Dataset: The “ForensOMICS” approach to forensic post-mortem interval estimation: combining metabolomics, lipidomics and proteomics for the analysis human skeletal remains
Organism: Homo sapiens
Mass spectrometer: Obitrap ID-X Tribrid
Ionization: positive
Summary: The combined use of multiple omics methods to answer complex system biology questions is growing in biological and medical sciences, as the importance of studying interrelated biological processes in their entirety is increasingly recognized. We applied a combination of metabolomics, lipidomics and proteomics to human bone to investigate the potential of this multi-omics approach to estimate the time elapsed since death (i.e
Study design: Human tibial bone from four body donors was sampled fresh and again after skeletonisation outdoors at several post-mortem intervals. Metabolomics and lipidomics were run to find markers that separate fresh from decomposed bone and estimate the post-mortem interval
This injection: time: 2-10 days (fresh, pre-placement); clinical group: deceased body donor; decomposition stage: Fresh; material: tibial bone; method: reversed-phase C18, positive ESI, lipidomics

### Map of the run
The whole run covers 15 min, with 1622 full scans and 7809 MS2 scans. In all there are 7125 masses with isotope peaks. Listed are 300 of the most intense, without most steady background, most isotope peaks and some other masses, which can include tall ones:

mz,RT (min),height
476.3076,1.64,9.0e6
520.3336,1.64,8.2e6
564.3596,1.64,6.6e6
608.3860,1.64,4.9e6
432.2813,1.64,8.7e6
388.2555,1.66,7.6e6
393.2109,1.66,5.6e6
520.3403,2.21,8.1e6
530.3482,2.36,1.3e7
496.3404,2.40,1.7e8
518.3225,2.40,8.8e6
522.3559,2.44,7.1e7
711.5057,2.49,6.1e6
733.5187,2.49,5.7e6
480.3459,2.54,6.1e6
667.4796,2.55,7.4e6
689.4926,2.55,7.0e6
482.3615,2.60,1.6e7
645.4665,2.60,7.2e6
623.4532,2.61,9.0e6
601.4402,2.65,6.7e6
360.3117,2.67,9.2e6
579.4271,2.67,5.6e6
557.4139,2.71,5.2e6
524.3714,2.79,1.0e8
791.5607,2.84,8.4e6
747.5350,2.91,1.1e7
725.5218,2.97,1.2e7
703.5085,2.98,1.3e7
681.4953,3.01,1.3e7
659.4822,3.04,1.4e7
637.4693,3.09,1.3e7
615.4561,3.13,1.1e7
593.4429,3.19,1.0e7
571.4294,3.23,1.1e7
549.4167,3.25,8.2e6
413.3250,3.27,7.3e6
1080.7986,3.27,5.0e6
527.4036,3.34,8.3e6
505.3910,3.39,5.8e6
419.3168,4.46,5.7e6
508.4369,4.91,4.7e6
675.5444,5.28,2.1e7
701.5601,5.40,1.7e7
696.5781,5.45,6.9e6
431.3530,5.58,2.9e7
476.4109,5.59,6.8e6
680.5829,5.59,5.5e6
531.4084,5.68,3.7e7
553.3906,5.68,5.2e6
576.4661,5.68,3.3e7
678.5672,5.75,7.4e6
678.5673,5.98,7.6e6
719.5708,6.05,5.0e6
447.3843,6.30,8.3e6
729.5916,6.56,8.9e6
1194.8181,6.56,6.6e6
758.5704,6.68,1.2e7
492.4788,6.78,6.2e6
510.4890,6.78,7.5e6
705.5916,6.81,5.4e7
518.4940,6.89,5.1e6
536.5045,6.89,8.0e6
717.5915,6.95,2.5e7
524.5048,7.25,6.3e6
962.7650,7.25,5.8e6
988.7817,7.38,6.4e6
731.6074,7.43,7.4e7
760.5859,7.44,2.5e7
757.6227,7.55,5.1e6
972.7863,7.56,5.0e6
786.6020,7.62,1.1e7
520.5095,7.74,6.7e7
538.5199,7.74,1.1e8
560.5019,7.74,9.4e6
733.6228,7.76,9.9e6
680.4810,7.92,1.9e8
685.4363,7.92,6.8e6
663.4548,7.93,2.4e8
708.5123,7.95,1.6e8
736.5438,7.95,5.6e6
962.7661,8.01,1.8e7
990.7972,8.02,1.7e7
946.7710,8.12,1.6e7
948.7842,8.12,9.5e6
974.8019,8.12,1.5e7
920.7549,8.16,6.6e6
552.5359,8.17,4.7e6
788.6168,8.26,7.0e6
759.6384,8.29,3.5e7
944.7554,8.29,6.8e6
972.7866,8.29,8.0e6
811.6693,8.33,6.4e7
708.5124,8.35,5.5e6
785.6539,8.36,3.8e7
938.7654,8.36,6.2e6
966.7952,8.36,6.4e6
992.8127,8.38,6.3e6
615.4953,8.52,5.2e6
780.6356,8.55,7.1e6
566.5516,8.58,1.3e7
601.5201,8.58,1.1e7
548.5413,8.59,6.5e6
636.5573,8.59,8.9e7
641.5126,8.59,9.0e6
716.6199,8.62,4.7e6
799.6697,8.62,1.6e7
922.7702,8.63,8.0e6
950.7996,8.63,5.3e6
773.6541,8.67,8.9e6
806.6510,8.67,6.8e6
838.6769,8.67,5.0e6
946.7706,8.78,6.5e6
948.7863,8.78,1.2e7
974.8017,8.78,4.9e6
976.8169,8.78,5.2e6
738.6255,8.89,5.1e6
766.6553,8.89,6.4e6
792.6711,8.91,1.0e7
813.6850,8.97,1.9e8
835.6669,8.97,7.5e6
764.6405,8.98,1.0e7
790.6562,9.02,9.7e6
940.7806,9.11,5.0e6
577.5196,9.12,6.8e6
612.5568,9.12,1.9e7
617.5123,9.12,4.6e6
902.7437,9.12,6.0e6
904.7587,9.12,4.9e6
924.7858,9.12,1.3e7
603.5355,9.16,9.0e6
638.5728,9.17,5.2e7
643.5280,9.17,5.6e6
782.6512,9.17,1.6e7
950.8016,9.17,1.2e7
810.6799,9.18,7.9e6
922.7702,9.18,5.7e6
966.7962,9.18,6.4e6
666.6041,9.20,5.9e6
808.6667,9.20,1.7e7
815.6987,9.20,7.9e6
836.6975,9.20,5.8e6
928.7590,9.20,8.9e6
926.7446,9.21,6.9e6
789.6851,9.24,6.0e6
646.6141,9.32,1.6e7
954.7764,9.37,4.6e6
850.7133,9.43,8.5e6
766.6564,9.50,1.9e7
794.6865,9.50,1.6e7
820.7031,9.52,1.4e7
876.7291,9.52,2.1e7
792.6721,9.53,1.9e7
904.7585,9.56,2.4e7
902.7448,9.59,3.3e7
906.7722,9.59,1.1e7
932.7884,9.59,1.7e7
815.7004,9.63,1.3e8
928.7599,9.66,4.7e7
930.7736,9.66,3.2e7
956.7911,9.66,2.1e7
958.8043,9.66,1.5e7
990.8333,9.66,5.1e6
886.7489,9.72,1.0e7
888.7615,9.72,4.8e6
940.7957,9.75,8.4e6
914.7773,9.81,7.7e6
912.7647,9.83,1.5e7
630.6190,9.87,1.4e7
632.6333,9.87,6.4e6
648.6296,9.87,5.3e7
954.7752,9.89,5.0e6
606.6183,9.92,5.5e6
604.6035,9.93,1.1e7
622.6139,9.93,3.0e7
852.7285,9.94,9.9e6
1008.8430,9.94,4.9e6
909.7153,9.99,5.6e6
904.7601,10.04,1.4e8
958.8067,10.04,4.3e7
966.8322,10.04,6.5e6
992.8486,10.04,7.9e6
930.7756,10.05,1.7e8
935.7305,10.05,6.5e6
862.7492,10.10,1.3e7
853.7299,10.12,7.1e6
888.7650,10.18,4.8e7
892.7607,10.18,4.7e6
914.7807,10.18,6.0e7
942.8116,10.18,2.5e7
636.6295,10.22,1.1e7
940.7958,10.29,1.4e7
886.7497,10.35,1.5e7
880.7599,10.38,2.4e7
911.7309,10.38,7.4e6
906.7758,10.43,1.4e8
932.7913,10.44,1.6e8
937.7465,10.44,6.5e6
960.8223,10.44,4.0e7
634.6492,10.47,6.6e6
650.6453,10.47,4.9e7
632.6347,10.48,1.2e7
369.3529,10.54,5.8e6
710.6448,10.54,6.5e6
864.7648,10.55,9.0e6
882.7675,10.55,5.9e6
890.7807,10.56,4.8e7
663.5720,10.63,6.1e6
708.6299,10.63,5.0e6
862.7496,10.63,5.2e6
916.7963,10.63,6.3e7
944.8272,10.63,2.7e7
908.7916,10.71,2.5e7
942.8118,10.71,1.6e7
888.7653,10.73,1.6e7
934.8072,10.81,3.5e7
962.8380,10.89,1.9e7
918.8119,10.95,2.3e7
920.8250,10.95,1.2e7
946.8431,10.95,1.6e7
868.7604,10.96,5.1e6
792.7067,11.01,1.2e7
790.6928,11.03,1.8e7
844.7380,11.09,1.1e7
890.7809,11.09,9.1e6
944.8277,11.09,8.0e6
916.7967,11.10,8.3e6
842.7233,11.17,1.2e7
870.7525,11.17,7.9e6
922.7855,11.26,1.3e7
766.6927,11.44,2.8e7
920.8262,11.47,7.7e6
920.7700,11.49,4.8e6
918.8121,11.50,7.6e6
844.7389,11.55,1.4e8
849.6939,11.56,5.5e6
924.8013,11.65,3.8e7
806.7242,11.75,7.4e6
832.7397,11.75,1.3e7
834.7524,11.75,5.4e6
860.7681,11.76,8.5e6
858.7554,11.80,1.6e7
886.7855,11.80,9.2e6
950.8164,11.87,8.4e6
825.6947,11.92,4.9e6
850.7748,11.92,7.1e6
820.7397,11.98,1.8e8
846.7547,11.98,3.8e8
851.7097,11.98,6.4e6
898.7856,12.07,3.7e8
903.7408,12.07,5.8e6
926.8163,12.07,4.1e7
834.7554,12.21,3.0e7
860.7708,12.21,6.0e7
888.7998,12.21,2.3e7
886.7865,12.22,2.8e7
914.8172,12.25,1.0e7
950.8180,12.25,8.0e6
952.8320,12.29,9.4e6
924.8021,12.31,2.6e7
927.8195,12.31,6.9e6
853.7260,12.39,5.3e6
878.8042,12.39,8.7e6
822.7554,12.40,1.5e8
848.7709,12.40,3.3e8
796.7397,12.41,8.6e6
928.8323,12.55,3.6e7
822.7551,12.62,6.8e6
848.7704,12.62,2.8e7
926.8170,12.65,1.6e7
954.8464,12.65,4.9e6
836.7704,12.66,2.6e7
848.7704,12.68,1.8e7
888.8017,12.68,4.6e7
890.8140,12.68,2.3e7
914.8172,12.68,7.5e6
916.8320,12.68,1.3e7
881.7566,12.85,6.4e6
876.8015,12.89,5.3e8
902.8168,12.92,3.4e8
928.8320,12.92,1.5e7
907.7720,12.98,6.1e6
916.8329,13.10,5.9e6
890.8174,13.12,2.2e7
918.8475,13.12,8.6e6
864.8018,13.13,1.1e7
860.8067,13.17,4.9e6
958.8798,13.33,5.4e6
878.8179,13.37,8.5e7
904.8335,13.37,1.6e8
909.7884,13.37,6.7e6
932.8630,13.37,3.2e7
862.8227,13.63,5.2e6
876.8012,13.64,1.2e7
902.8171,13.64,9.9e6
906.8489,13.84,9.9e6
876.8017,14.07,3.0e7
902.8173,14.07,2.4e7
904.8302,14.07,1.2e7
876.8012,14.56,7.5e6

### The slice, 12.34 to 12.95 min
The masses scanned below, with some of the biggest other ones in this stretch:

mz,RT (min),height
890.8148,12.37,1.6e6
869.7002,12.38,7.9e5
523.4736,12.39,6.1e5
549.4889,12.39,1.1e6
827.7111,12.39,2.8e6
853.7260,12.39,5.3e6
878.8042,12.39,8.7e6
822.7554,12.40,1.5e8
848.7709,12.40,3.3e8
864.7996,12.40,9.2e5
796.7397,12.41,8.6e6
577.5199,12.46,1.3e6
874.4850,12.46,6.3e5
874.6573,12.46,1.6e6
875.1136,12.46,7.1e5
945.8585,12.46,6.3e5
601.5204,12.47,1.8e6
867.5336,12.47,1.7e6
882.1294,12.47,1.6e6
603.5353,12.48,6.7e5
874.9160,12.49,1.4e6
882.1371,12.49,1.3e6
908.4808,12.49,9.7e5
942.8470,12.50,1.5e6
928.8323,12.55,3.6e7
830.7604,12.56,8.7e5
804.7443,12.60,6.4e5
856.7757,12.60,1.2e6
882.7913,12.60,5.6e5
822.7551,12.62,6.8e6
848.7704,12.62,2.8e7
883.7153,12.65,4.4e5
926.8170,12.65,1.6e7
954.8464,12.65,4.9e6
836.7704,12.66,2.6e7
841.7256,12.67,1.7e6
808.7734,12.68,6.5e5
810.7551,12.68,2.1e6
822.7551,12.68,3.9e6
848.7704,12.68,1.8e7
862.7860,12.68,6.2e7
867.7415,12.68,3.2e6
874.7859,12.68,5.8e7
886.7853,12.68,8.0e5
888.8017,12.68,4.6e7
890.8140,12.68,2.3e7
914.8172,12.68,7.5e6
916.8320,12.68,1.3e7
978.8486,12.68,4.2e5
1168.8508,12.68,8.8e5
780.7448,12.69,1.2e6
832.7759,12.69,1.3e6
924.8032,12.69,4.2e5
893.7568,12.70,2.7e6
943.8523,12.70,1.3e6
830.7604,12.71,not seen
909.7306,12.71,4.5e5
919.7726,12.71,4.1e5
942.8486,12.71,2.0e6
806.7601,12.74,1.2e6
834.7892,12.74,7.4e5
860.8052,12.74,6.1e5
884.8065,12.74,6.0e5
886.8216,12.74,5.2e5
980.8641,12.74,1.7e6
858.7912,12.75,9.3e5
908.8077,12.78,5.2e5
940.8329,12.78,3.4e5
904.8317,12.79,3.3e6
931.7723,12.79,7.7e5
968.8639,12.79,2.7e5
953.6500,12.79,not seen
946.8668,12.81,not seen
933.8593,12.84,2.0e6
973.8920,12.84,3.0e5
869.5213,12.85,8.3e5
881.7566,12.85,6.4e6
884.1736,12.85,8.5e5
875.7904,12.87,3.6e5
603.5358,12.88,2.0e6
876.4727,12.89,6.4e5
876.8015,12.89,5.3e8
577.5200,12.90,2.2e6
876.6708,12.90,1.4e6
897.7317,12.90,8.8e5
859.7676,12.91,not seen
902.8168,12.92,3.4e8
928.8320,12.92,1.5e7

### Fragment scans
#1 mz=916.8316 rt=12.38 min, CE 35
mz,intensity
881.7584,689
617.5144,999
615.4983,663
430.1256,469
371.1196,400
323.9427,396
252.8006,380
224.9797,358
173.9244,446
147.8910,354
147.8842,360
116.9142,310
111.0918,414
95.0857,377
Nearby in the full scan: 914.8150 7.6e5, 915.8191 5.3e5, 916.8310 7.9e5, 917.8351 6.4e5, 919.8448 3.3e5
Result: Best ion formula, uncertain: C58H110NO6+. This scan alone may not settle the call. Much of the strong signal is not assigned to this ion.

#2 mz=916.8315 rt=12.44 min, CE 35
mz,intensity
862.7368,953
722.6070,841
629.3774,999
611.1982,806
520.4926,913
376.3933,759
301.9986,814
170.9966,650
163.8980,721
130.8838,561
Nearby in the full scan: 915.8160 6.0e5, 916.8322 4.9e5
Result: Best ion formula, uncertain: C58H110NO6+. This scan alone may not settle the call. Much of the strong signal is not assigned to this ion.

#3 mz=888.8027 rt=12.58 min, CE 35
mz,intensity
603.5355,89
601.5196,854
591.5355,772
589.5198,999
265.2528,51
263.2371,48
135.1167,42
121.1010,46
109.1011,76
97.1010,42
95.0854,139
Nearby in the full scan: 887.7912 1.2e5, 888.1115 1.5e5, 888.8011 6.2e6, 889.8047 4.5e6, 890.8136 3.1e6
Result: Lipid: TG 53:3 (C56H102O6, [M+NH4]+).
Peaks:
  95.0854 C7H11+
  97.1010 C7H13+
  109.1011 C8H13+
  121.1010 C9H13+
  135.1167 C10H15+
  263.2371 C18H31O+
  265.2528 C18H33O+
  589.5198 C38H69O4+
  591.5355 C38H71O4+
  601.5196 C39H69O4+
  603.5355 C39H71O4+

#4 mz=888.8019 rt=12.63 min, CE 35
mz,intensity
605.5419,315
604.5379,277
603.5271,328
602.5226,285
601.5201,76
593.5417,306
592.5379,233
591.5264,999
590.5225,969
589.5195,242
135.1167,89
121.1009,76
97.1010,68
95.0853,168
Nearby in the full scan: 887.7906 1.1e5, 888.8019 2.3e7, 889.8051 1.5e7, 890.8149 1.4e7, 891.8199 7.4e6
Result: The ion is C56H106NO6+.

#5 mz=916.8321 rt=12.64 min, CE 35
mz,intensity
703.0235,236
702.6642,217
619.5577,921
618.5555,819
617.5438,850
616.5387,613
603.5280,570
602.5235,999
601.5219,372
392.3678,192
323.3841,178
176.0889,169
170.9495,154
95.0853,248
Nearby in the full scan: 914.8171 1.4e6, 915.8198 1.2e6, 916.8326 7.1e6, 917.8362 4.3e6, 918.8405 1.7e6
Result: The ion is C58H110NO6+.

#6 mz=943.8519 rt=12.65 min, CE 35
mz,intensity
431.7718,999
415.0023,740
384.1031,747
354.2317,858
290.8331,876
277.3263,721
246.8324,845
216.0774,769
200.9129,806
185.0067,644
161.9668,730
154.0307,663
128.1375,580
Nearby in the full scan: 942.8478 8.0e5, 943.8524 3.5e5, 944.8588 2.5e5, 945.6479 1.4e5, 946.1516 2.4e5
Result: Best ion formula, uncertain: C60H112NO6+. The selected precursor is its M+1 isotope peak.

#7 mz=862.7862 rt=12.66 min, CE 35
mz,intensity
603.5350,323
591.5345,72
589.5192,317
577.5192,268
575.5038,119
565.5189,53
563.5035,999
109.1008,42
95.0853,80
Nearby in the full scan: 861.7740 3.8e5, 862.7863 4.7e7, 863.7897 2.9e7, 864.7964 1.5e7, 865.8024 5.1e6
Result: [M+NH4]+ of TG 51:2, C54H100O6 (rule-based lipid annotation).
Peaks:
  95.0853 C7H11+
  109.1008 C8H13+
  563.5035 C36H67O4+
  565.5189 C36H69O4+
  575.5038 C37H67O4+
  577.5192 C37H69O4+
  589.5192 C38H69O4+
  591.5345 C38H71O4+
  603.5350 C39H71O4+

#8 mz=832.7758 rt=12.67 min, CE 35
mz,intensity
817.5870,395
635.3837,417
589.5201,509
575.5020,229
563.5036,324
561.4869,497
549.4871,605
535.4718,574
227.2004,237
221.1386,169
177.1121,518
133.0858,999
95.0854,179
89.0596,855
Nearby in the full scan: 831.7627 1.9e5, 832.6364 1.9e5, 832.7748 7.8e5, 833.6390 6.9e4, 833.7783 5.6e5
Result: Best ion formula, uncertain: C53H102NO5+.
Peaks:
  95.0854 C7H11+
  227.2004 C14H27O2+
  535.4718 C34H63O4+
  549.4871 C35H65O4+
  561.4869 C36H65O4+
  563.5036 C36H67O4+
  575.5020 C37H67O4+
  589.5201 C38H69O4+

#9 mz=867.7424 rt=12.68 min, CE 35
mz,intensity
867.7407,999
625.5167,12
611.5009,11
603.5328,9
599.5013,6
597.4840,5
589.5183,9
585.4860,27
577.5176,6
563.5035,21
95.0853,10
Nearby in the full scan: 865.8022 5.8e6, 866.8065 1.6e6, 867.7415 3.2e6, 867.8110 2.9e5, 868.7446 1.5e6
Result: Appears at about the same time as scan 7, and together they fit one molecule, C54H100O6, as [M+NH4]+ there and [M+Na]+ here. The ion is then C54H100NaO6+.
Peaks:
  95.0853 C7H11+
  563.5035 C36H67O4+
  597.4840 C37H66NaO4+
  611.5009 C38H68NaO4+
  625.5167 C39H70NaO4+
  867.7407 C54H100NaO6+ precursor

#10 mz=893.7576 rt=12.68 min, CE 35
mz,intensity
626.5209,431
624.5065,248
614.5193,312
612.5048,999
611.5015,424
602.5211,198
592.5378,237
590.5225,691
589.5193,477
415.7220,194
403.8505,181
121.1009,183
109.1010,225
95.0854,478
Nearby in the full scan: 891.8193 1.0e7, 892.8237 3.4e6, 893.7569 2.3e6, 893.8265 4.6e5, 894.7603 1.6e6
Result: Appears at about the same time as scan 3, and together they fit one molecule, C56H102O6, as [M+NH4]+ there and [M+Na]+ here. So this ion is probably C56H102NaO6+.
Peaks:
  95.0854 C7H11+
  109.1010 C8H13+
  121.1009 C9H13+
  589.5193 C38H69O4+
  624.5065 C39H69NaO4+•

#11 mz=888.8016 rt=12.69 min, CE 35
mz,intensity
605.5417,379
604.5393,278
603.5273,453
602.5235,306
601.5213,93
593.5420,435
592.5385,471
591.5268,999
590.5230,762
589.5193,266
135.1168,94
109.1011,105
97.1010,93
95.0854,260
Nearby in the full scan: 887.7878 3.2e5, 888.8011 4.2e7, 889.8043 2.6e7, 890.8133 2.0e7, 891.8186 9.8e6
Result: The ion is C56H106NO6+.

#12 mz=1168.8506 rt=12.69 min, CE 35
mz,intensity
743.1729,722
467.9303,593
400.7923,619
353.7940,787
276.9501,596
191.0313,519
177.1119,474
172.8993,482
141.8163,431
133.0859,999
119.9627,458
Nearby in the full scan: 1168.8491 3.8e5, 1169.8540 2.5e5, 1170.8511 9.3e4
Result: Best ion formula, uncertain: C58H122NO21+. This scan alone may not settle the call. Much of the strong signal is not assigned to this ion.

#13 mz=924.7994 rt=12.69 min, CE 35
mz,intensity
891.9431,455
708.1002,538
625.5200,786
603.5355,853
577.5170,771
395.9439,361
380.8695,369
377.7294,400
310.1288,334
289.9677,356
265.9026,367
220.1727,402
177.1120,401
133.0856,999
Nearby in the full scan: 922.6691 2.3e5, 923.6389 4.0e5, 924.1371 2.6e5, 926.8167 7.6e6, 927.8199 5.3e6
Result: Best ion formula, uncertain: C59H106NO6+. Class: Glycerolipids.
Peaks:
  310.1288 C15H20NO6+
  577.5170 C37H69O4+
  603.5355 C39H71O4+
  625.5200 C41H69O4+

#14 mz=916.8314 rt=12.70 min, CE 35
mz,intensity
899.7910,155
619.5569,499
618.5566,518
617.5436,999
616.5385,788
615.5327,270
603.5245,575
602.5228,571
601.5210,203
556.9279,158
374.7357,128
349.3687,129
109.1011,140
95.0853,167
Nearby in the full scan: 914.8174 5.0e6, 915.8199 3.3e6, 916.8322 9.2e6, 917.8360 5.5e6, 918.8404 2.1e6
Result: The ion is C58H110NO6+.

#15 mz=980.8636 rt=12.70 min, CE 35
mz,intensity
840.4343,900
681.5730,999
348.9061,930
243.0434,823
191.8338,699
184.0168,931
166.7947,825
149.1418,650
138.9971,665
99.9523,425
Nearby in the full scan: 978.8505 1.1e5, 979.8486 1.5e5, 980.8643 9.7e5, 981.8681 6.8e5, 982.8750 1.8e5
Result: Best ion formula, uncertain: C63H114NO6+. Much of the strong signal is not assigned to this ion.

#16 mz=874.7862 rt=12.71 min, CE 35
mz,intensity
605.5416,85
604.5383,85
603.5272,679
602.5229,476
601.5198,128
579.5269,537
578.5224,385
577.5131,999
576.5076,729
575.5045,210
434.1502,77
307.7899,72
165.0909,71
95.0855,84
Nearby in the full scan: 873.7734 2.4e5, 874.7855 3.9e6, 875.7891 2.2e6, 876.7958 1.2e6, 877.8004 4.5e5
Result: The ion is C55H104NO6+.

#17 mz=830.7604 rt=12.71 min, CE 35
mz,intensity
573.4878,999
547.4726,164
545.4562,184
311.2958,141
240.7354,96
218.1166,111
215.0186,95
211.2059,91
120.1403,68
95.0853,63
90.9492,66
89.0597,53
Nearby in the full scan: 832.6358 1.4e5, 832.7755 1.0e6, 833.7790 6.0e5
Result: Likely formula C53H96O5 ([M+NH4]+, ion C53H100NO5+).
Peaks:
  95.0853 C7H11+
  211.2059 C14H27O+
  218.1166 C13H16NO2+
  545.4562 C35H61O4+
  547.4726 C35H63O4+
  573.4878 C37H65O4+

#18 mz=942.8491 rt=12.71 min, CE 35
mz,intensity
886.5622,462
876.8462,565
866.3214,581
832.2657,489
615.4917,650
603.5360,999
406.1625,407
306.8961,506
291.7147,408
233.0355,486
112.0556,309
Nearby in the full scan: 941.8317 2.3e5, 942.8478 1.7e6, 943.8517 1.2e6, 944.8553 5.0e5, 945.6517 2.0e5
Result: Likely formula C60H108O6 ([M+NH4]+, ion C60H112NO6+). Much of the strong signal is not assigned to this ion.

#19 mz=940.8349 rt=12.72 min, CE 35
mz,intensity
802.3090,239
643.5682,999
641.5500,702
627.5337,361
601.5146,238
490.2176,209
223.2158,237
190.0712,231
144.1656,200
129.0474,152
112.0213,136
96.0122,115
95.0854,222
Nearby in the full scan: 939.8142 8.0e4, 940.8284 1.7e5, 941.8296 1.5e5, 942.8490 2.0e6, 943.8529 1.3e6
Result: The ion is C60H110NO6+.

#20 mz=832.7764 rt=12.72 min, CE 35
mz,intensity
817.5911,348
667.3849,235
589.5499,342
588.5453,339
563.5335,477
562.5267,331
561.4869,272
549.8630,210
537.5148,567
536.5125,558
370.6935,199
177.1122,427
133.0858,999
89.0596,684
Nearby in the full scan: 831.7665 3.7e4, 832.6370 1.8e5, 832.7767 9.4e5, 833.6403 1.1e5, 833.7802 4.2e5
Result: The ion is C53H102NO5+. This scan alone may not settle the call.

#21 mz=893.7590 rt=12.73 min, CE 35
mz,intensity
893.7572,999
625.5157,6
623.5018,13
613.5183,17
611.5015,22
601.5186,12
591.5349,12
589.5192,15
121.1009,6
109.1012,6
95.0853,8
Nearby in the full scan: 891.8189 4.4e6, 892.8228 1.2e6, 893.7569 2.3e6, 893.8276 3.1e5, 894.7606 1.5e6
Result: Comes out with scan 3, and the two masses fit one molecule, C56H102O6, as [M+NH4]+ there and [M+Na]+ here. So this ion is probably C56H102NaO6+.
Peaks:
  95.0853 C7H11+
  109.1012 C8H13+
  121.1009 C9H13+
  589.5192 C38H69O4+
  591.5349 C38H71O4+
  623.5018 C39H68NaO4+
  625.5157 C39H70NaO4+
  893.7572 C56H102NaO6+ precursor

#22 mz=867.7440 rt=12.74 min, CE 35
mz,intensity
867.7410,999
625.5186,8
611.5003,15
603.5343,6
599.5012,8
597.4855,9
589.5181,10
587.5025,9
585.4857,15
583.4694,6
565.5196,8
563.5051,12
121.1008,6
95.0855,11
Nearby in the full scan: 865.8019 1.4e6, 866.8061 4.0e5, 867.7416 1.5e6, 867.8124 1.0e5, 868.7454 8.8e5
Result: Comes out with scan 7, and the two masses fit one molecule, C54H100O6, as [M+NH4]+ there and [M+Na]+ here. The ion is then C54H100NaO6+.
Peaks:
  95.0855 C7H11+
  121.1008 C9H13+
  563.5051 C36H67O4+
  565.5196 C36H69O4+
  583.4694 C36H64NaO4+
  597.4855 C37H66NaO4+
  611.5003 C38H68NaO4+
  625.5186 C39H70NaO4+
  867.7410 C54H100NaO6+ precursor

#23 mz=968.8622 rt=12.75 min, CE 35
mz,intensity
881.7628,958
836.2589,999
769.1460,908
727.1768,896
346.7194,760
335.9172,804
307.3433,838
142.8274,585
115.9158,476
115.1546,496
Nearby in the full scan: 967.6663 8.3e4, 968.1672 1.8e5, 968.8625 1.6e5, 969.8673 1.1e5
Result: Best ion formula, uncertain: C62H114NO6+. This scan alone may not settle the call. Much of the strong signal is not assigned to this ion.

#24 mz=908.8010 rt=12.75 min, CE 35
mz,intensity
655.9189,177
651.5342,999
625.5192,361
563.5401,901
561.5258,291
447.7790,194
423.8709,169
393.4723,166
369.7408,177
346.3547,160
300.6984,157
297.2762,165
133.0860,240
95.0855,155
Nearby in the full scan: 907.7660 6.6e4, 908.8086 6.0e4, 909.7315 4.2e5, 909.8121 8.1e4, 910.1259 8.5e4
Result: Low-mass fragments fit 133.0860 C6H13O3+, 95.0855 C7H11+. No formula scored well. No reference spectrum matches.

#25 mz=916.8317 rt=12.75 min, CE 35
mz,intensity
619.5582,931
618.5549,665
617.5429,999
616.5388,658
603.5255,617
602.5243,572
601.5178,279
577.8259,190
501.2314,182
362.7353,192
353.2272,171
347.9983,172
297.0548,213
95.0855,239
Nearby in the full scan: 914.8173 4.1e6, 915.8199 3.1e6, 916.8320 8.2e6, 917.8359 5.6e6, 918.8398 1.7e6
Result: The ion is C58H110NO6+.

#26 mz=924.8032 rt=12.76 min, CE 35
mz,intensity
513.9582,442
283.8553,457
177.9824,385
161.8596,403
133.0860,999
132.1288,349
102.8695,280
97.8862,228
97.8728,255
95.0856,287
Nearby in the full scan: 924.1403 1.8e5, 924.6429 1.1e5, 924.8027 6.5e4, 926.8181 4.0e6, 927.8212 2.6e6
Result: Likely formula C59H102O6 ([M+NH4]+, ion C59H106NO6+). Much of the strong signal is not assigned to this ion. The spectrum may be mixed.

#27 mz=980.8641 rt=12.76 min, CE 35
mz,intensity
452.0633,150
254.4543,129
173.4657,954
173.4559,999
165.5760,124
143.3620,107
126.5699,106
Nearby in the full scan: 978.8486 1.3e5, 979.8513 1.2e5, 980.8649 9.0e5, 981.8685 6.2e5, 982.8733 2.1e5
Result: Best ion formula, uncertain: C63H114NO6+. This scan alone may not settle the call. Much of the strong signal is not assigned to this ion.

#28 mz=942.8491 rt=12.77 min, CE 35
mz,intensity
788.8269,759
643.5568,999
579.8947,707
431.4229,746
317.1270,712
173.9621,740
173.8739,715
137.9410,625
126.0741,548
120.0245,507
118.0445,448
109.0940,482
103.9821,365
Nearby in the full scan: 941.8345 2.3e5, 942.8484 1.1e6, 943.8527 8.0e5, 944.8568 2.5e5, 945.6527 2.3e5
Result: The ion is C60H112NO6+. Much of the strong signal is not assigned to this ion.

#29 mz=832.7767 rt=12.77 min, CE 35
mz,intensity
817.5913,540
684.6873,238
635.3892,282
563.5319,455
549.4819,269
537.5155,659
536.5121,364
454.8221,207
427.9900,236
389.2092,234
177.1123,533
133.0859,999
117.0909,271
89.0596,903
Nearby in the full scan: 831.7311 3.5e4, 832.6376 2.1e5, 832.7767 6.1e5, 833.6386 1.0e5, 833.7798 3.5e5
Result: The ion is C53H102NO5+. This scan alone may not settle the call.

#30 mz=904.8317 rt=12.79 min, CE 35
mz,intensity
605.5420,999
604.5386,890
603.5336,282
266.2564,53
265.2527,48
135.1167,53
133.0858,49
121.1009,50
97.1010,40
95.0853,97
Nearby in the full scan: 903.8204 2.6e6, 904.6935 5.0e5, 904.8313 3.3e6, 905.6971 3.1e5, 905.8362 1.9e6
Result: The ion is C57H110NO6+. This scan alone may not settle the call.

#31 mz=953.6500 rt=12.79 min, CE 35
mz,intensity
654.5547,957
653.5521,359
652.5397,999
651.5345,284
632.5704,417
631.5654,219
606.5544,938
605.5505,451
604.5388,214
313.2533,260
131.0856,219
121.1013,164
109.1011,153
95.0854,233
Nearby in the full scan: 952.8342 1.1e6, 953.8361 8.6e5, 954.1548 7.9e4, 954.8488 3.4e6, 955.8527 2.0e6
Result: Probably PI 44:4, C53H95O13P, as [M+H-H2O]+. This scan alone may not settle the call.
Peaks:
  95.0854 C7H11+
  109.1011 C8H13+
  121.1013 C9H13+
  131.0856 C10H11+
  313.2533 C22H33O+
  605.5505 C39H73O4+
  631.5654 C41H75O4+
  653.5521 C43H73O4+

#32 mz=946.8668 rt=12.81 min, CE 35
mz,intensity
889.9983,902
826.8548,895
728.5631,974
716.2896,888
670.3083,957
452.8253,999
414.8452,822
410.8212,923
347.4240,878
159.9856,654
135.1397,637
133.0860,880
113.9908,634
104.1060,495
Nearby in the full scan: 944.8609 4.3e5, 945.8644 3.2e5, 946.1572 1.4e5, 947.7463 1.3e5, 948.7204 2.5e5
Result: Best ion formula, uncertain: C60H114NO6+. The selected precursor is its M+2 isotope peak.

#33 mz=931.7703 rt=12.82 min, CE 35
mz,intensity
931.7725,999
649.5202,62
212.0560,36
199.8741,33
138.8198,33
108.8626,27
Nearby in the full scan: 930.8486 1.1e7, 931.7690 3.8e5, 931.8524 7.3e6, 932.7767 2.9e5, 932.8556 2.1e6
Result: The ion is C59H104NaO6+. This scan alone may not settle the call. The spectrum may be mixed.

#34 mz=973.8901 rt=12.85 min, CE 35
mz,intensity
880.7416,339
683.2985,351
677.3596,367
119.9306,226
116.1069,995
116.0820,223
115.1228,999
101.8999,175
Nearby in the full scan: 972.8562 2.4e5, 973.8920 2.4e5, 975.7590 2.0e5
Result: Best ion formula, uncertain: C61H117N2O6+. Another ion of the same compound would help confirm this.
Peaks:
  115.1228 C6H15N2+
  116.1069 C6H14NO+

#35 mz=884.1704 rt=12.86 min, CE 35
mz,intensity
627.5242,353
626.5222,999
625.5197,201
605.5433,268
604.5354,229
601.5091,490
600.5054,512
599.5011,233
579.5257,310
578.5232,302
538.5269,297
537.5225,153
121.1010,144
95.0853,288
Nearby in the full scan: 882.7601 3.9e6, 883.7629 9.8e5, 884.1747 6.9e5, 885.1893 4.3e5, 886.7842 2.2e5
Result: Low-mass fragments fit 121.1010 C9H13+, 95.0853 C7H11+. No formula scored well. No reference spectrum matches. The spectrum may be mixed.

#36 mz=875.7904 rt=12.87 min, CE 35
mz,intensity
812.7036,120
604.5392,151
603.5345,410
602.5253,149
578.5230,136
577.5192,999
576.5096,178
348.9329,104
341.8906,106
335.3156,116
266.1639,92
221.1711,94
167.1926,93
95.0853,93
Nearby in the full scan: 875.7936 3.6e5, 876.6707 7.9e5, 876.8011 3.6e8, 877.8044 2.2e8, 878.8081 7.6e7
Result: Best ion formula, uncertain: C55H104NO6+.

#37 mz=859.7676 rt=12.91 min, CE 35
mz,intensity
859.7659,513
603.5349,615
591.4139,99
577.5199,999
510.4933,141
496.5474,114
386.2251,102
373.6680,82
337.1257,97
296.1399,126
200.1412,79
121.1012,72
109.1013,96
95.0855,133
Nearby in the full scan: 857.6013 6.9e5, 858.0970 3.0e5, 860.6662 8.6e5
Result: Low-mass fragments fit 121.1012 C9H13+, 109.1013 C8H13+, 95.0855 C7H11+. No formula scored well. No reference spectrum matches.

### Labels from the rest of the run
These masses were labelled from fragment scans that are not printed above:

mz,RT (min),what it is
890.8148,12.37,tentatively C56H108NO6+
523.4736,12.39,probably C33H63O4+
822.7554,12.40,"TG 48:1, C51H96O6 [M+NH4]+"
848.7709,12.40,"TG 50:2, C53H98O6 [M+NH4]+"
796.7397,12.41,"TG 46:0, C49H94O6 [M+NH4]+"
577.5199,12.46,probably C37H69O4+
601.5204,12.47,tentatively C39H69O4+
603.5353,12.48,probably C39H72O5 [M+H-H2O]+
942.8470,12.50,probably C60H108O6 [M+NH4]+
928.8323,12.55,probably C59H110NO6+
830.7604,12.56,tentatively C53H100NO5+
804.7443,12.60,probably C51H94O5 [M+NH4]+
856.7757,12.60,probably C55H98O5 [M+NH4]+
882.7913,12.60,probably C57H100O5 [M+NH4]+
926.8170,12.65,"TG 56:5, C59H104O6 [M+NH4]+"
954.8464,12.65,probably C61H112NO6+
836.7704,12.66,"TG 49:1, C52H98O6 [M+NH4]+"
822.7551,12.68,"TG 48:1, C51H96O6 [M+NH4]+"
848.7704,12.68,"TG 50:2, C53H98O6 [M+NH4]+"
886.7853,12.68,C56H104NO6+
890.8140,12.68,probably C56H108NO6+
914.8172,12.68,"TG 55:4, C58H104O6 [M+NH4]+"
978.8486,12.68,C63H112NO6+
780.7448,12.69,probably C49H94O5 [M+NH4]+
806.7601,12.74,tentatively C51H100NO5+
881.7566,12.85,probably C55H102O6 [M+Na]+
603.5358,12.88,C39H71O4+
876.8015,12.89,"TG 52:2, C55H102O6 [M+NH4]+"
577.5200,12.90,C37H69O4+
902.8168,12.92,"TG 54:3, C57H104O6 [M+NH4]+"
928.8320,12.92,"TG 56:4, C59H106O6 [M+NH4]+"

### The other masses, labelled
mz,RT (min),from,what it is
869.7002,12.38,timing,probably [M+K]+ of the molecule that gives 848.7709 (TG 50:2)
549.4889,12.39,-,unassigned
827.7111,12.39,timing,probably [M+Na]+ of the molecule that gives 822.7554 (TG 48:1)
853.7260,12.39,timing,probably [M+Na]+ of the molecule that gives 848.7709 (TG 50:2)
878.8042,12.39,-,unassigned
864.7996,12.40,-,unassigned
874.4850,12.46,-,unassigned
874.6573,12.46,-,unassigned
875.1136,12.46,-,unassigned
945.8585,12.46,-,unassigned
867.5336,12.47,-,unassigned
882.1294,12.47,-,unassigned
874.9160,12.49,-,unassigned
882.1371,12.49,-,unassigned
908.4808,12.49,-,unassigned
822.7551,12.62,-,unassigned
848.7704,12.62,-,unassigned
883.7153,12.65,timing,probably [M+K]+ of the molecule that gives 862.7860 (TG 51:2)
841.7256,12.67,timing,probably [M+Na]+ of the molecule that gives 836.7704 (TG 49:1)
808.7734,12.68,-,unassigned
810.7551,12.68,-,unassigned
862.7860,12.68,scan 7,"TG 51:2, C54H100O6 [M+NH4]+"
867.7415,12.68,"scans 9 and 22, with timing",probably [M+Na]+ of the molecule that gives 862.7860 (TG 51:2)
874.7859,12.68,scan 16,probably C55H104NO6+
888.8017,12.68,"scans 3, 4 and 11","TG 53:3, C56H102O6 [M+NH4]+"
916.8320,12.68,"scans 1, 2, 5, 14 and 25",tentatively C58H110NO6+ (the spectrum may be mixed)
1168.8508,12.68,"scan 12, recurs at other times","tentatively C58H122NO21+ (the spectrum may be mixed) (perhaps background, or a peak's tail)"
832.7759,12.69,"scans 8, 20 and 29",tentatively C53H102NO5+
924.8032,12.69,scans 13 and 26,probably C59H102O6 [M+NH4]+ (the spectrum may be mixed)
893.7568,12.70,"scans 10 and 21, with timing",probably [M+Na]+ of the molecule that gives 888.8017 (TG 53:3)
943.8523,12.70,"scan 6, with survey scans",probably an isotope peak of 942.8486
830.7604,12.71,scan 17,"probably C53H96O5 [M+NH4]+ (not in the survey scan, so doubtful)"
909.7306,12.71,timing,probably [M+K]+ of the molecule that gives 888.8017 (TG 53:3)
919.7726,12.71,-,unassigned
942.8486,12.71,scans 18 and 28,probably C60H108O6 [M+NH4]+ (the spectrum may be mixed)
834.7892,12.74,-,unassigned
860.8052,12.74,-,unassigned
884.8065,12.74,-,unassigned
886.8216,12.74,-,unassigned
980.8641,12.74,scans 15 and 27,tentatively C63H114NO6+ (the spectrum may be mixed)
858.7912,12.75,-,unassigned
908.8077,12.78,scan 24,unassigned
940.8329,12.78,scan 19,probably C60H110NO6+
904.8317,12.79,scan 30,probably C57H110NO6+
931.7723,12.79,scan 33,probably C59H104NaO6+ (the spectrum may be mixed)
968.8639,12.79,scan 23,tentatively C62H114NO6+ (the spectrum may be mixed)
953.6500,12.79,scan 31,"likely PI 44:4, C53H95O13P [M+H-H2O]+ (not in the survey scan, so doubtful)"
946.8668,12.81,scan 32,"perhaps an isotope peak of C60H114NO6+ (not in the survey scan, so doubtful)"
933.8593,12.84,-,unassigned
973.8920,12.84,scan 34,tentatively C61H117N2O6+
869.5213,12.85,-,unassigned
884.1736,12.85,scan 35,unassigned
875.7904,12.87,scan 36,perhaps an isotope peak of C55H104NO6+
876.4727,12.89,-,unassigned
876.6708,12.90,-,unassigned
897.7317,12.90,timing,probably [M+K]+ of the molecule that gives 876.8015 (TG 52:2)
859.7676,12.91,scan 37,unassigned

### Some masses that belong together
- At 12.40 min, 3 masses probably come from one molecule, TG 50:2 (C53H98O6): 848.7709 [M+NH4]+, 853.7260 [M+Na]+ and 869.7002 [M+K]+.
- At 12.40 min, 2 masses probably come from one molecule, TG 48:1 (C51H96O6): 822.7554 [M+NH4]+ and 827.7111 [M+Na]+.
- At 12.66 min, 2 masses probably come from one molecule, TG 49:1 (C52H98O6): 836.7704 [M+NH4]+ and 841.7256 [M+Na]+.
- At 12.68 min, 3 masses probably come from one molecule, TG 51:2 (C54H100O6): 862.7860 [M+NH4]+, 867.7415 [M+Na]+ and 883.7153 [M+K]+.
- At 12.68 min, 3 masses probably come from one molecule, TG 53:3 (C56H102O6): 888.8017 [M+NH4]+, 893.7568 [M+Na]+ and 909.7306 [M+K]+.
- At 12.89 min, 2 masses probably come from one molecule, TG 52:2 (C55H102O6): 876.8015 [M+NH4]+ and 897.7317 [M+K]+.